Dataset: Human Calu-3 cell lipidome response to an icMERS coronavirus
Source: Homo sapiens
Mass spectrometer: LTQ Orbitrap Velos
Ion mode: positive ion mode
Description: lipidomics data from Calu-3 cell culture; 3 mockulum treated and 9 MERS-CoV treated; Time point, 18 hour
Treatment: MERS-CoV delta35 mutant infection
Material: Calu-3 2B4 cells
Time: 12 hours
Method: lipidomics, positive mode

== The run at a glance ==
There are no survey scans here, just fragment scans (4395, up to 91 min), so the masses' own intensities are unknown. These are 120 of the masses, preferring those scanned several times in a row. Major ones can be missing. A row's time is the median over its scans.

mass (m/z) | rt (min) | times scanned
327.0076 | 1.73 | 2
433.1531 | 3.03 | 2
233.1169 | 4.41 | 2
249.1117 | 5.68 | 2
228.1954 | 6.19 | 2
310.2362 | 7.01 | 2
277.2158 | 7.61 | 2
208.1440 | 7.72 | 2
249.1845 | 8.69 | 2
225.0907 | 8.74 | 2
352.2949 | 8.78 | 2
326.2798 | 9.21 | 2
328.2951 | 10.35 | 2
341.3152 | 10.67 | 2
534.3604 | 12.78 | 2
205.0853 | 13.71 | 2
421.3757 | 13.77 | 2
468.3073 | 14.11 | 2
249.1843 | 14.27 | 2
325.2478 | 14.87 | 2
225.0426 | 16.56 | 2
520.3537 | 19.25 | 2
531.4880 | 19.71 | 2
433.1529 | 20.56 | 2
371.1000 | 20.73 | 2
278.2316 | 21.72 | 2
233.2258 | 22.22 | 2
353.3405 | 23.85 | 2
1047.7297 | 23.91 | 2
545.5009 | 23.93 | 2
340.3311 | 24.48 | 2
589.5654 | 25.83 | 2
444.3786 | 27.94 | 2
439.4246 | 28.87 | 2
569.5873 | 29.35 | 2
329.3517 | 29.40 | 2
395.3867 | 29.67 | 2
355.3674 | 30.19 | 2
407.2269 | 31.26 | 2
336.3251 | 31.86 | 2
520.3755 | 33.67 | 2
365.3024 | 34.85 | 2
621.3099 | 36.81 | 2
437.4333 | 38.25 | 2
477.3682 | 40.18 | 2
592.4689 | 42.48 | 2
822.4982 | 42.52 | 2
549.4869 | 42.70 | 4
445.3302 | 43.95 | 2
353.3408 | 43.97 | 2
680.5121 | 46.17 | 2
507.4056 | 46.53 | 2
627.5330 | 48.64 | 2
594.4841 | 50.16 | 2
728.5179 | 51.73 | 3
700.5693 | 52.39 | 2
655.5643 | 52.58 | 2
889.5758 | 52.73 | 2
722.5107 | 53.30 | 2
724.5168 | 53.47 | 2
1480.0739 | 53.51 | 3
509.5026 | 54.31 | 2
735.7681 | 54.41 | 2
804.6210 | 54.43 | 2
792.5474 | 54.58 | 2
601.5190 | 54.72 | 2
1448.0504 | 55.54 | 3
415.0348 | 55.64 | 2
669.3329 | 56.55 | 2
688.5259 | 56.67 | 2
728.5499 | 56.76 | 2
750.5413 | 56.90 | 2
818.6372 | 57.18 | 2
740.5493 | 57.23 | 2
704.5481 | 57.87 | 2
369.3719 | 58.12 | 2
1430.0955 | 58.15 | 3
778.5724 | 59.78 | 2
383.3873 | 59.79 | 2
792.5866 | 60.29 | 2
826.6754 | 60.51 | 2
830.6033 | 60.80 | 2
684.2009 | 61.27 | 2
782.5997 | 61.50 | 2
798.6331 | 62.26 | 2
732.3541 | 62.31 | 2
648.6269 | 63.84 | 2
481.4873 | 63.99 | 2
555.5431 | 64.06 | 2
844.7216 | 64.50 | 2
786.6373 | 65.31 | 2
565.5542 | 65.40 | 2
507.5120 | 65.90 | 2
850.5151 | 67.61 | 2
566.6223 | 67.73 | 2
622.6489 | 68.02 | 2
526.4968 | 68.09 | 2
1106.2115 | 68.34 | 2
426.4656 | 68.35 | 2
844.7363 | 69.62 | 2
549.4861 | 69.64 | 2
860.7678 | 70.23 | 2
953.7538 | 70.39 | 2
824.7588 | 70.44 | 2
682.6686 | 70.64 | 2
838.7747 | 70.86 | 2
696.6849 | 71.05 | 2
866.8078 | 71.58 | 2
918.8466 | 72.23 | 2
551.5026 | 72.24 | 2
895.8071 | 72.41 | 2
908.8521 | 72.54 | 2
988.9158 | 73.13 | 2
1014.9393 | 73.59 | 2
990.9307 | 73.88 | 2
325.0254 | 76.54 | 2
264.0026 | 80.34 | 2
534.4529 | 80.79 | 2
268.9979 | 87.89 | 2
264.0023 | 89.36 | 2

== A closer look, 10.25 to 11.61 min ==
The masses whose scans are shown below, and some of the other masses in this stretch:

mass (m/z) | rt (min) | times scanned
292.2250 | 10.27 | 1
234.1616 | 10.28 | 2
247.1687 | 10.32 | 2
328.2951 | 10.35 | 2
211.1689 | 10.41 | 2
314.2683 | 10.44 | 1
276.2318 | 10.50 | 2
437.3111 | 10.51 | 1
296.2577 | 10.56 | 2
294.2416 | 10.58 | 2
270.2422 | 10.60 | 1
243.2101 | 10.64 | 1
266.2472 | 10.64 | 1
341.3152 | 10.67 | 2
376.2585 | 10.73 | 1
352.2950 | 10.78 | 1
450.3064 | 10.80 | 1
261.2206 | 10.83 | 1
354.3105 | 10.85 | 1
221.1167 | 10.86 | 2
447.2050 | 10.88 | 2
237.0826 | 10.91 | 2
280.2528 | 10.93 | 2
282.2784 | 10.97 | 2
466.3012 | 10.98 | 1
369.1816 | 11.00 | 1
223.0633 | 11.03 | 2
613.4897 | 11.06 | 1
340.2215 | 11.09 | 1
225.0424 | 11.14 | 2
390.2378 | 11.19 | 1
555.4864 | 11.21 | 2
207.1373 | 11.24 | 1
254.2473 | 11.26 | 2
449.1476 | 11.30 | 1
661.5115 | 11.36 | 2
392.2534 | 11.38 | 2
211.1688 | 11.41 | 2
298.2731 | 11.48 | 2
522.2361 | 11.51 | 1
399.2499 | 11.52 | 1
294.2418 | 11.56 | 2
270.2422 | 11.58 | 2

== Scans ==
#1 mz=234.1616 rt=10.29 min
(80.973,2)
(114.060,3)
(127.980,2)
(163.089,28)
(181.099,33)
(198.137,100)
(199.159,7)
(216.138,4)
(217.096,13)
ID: Ion formula probably C12H25ClNO+. A better scan would help confirm this.

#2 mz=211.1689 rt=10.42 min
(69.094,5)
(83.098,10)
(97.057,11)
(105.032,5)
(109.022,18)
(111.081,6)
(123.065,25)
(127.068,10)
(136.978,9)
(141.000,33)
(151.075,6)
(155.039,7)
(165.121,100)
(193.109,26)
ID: Ion formula probably C13H23O2+. A better scan would help confirm this. Much of the strong signal is not assigned to this ion.

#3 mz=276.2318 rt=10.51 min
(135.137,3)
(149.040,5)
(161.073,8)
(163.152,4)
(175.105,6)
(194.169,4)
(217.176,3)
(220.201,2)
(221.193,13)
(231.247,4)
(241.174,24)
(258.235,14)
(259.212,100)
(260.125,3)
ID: Composition C18H30NO+; not identified further. Another ion of the same compound would help confirm this. Much of the strong signal is not assigned to this ion.

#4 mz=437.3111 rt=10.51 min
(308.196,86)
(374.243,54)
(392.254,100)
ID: Ion formula probably C23H41N4O4+. Confidence 0.54.
Fragment ions: 308.196 C16H26N3O3+; 374.243 C21H32N3O3+; 392.254 C21H34N3O4+

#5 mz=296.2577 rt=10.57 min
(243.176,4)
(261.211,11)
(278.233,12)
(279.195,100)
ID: Ion formula probably C18H34NO2+. Much of the strong signal is not assigned to this ion.

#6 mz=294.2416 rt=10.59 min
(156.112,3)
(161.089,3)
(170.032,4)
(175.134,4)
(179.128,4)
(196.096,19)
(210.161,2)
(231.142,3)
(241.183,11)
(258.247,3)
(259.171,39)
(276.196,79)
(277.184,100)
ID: Ion formula probably C18H32NO2+. A better scan would help confirm this. Much of the strong signal is not assigned to this ion.

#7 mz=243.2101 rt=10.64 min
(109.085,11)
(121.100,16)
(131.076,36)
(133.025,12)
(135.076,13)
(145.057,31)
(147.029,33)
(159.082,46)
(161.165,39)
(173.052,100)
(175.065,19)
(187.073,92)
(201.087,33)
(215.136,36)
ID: Composition C18H27+; not identified further. A better scan would help confirm this. Much of the strong signal is not assigned to this ion.

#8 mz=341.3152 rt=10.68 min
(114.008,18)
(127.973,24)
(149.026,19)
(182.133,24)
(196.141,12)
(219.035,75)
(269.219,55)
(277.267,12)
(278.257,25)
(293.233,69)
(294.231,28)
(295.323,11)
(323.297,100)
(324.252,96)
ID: Ion formula probably C20H41N2O2+. A better scan would help confirm this. Much of the strong signal is not assigned to this ion.

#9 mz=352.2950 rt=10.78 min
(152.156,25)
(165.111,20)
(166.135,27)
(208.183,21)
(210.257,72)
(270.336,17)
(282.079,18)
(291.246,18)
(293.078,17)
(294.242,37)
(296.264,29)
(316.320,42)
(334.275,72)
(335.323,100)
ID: Ion formula probably C20H38N3O2+. A better scan would help confirm this.

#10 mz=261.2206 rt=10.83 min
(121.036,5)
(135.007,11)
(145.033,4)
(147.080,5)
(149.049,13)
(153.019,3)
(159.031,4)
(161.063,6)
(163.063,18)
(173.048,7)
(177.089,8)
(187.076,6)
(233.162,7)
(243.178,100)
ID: Ion formula probably C18H29O+. A better scan would help confirm this. Much of the strong signal is not assigned to this ion.

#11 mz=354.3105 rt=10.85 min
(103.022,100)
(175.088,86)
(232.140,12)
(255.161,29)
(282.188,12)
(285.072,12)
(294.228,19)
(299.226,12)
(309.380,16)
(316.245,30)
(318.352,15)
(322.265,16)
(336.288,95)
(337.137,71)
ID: Likely siloxane background ion. A better scan would help confirm this. Confidence 0.93.

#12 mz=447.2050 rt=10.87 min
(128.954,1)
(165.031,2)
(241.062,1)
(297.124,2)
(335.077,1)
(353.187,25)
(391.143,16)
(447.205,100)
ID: Mass differences fit C4H8 to 391.143. Candidate ion formulas, none certain: C21H37O6P2+, score 0.33. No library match.

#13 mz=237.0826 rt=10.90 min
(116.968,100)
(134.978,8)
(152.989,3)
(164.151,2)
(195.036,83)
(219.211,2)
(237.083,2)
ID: Likely inorganic or metal-containing ion. Confidence 0.93.

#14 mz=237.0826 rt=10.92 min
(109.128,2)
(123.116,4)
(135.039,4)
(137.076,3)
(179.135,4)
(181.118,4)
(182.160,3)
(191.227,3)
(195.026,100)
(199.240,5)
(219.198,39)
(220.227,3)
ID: Likely inorganic or metal-containing ion. A better scan would help confirm this. Confidence 0.91.

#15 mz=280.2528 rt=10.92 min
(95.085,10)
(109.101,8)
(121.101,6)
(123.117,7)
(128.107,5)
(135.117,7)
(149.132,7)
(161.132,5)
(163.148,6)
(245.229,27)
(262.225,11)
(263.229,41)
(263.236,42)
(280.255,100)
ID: Formula: undetermined. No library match.

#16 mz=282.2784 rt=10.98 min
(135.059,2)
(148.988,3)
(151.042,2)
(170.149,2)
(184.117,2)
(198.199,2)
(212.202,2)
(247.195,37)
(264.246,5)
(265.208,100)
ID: Composition C18H36NO+; not identified further. A better scan would help confirm this. Much of the strong signal is not assigned to this ion.

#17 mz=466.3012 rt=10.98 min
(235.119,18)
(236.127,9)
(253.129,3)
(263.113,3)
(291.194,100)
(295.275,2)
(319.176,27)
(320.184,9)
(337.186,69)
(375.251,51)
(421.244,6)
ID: Formula: undetermined. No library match.

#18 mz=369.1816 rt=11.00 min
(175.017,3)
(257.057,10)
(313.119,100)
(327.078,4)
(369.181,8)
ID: Ion formula probably C21H25N2O4+.

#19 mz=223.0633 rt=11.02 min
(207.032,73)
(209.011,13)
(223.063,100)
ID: Likely siloxane background ion. Confidence 0.95.

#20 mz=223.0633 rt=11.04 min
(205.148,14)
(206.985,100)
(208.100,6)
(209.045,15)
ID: Likely siloxane background ion. A better scan would help confirm this. Confidence 0.93.

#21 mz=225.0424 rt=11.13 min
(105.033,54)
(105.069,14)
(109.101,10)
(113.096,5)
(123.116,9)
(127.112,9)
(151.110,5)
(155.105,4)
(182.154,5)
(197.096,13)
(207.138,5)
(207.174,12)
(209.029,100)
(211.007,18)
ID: Small ions: 105.069 C8H9+. Formula: undetermined. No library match.

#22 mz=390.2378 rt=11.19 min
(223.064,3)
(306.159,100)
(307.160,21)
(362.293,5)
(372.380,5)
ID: Candidate ion formulas, none certain: C21H32N3O4+, score 0.10. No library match.

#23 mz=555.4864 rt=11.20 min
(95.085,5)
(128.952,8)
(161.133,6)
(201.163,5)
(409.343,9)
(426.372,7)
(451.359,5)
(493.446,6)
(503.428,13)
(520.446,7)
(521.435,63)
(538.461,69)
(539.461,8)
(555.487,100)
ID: Mass differences fit NH3 to 538.461. Candidate ion formulas, none certain: C36H63N2O2+, score 0.89. Under C36H63N2O2+: peaks explained: 538.461 C36H60NO2+, 426.372 C29H48NO+, 201.163 C15H21+, 161.133 C12H17+, 95.085 C7H11+. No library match.

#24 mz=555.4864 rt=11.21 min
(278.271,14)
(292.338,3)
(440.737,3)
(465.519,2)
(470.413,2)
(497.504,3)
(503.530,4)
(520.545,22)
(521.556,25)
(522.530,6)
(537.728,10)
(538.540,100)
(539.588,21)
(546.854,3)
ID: Ion formula probably C36H63N2O2+. A better scan would help confirm this. Much of the strong signal is not assigned to this ion.

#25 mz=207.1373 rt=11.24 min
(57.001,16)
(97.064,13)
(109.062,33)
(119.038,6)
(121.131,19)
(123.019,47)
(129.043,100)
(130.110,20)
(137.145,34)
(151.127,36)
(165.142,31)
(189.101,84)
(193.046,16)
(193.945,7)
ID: Composition C13H19O2+; not identified further. A better scan would help confirm this. Much of the strong signal is not assigned to this ion.

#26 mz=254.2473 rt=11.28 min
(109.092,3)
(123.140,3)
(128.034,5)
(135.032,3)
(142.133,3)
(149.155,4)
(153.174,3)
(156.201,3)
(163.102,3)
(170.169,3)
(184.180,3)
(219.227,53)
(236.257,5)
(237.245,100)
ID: A weak lead: FA 16:1 amide, C16H31NO, [M+H]+. A better scan would help confirm this. Confidence 0.56.

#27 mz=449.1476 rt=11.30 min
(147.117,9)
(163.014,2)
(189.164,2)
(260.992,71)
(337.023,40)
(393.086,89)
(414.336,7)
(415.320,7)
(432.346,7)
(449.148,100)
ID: Mass differences fit C4H8 to 393.086. Small ions: 147.117 C11H15+. Formula: undetermined. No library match.

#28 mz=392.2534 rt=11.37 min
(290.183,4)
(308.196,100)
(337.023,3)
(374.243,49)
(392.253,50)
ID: Likely formula C21H33N3O4 ([M+H]+, ion C21H34N3O4+). Confidence 0.90. Likely class: Benzene and substituted derivatives. A better scan would help confirm this.
Fragment ions: 308.196 C16H26N3O3+; 374.243 C21H32N3O3+; 392.253 C21H34N3O4+ (precursor)
Structure candidates for C21H33N3O4 [M+H]+, most likely first: CC(C)(C)C(=O)Nc1cc(NC(=O)C(C)(C)C)c(O)c(NC(=O)C(C)(C)C)c1 (in silico) (0.04); CC(C)CC(=O)Nc1cc(NC(=O)CC(C)C)c(O)c(NC(=O)CC(C)C)c1 (in silico) (0.03); CCCCC(=O)Nc1cc(NC(=O)CCCC)c(O)c(NC(=O)CCCC)c1 (in silico) (0.03); none of these (0.90)

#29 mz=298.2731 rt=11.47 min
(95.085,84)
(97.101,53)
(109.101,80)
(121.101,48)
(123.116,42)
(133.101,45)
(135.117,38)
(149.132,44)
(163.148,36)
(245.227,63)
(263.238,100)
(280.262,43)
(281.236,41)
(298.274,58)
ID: Composition C18H36NO2+; not identified further. Confidence 1.00. Likely class: Fatty Acyls.
Fragment ions: 95.085 C7H11+; 97.101 C7H13+; 109.101 C8H13+; 121.101 C9H13+; 123.116 C9H15+; 133.101 C10H13+; 135.117 C10H15+; 149.132 C11H17+; 163.148 C12H19+; 280.262 C18H34NO+; 298.274 C18H36NO2+ (precursor)
Structure candidates for C18H35NO2 [M+H]+, most likely first: CCCCCCCCCC(=O)CCCCCCCC(N)=O (in silico) (0.13); 10-oxooctadecanamide, CCCCCCCCC(=O)CCCCCCCCC(N)=O (0.03); none of these (0.84)

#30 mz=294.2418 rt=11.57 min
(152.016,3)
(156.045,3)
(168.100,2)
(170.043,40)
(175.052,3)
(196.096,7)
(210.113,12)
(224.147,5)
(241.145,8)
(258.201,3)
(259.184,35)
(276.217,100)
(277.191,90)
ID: Composition C18H32NO2+; not identified further. A better scan would help confirm this. Much of the strong signal is not assigned to this ion.

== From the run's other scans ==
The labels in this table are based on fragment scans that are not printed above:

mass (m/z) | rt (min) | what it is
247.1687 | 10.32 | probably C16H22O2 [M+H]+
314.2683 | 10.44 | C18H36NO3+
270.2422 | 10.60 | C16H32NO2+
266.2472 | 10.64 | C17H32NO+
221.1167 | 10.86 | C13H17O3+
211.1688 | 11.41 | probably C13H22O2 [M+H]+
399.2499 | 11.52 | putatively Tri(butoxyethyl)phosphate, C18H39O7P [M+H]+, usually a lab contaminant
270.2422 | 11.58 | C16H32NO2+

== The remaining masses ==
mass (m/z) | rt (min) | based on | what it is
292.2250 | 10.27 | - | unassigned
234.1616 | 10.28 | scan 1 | tentatively C12H25ClNO+
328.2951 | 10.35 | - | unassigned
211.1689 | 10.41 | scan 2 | tentatively C13H23O2+ (the spectrum may be mixed)
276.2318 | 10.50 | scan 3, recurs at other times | probably C18H30NO+ (the spectrum may be mixed) (perhaps background, or a peak's tail)
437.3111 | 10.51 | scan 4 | tentatively C23H41N4O4+
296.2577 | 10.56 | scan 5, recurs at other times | tentatively C18H34NO2+ (the spectrum may be mixed) (perhaps background, or a peak's tail)
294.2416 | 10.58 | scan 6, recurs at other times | tentatively C18H32NO2+ (the spectrum may be mixed) (perhaps background, or a peak's tail)
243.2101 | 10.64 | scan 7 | probably C18H27+ (the spectrum may be mixed)
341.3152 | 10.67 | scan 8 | tentatively C20H41N2O2+ (the spectrum may be mixed)
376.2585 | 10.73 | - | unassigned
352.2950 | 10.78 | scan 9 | tentatively C20H38N3O2+
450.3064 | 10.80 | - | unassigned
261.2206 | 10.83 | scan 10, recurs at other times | tentatively C18H29O+ (the spectrum may be mixed) (perhaps background, or a peak's tail)
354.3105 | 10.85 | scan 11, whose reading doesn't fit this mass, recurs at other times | unassigned (perhaps background, or a peak's tail)
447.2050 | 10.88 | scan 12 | unassigned
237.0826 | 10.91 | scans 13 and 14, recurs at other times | probably an inorganic or metal-containing ion (perhaps background, or a peak's tail)
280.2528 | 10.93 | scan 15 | unassigned
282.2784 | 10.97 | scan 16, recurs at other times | probably C18H36NO+ (the spectrum may be mixed) (perhaps background, or a peak's tail)
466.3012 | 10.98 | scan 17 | unassigned
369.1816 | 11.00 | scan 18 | tentatively C21H25N2O4+
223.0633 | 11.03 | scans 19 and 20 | probably a siloxane background ion
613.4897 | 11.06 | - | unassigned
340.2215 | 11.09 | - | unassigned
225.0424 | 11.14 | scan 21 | unassigned
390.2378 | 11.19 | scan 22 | unassigned
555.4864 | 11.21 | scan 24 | tentatively C36H63N2O2+ (the spectrum may be mixed)
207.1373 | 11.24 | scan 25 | probably C13H19O2+ (the spectrum may be mixed)
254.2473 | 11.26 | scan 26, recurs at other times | tentatively FA 16:1 amide, C16H31NO [M+H]+ (perhaps background, or a peak's tail)
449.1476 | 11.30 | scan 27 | unassigned
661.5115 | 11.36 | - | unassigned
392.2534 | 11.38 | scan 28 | probably C21H33N3O4 [M+H]+
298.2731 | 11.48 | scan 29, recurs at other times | C18H36NO2+ (perhaps background, or a peak's tail)
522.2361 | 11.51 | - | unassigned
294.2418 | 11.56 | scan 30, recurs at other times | probably C18H32NO2+ (the spectrum may be mixed) (perhaps background, or a peak's tail)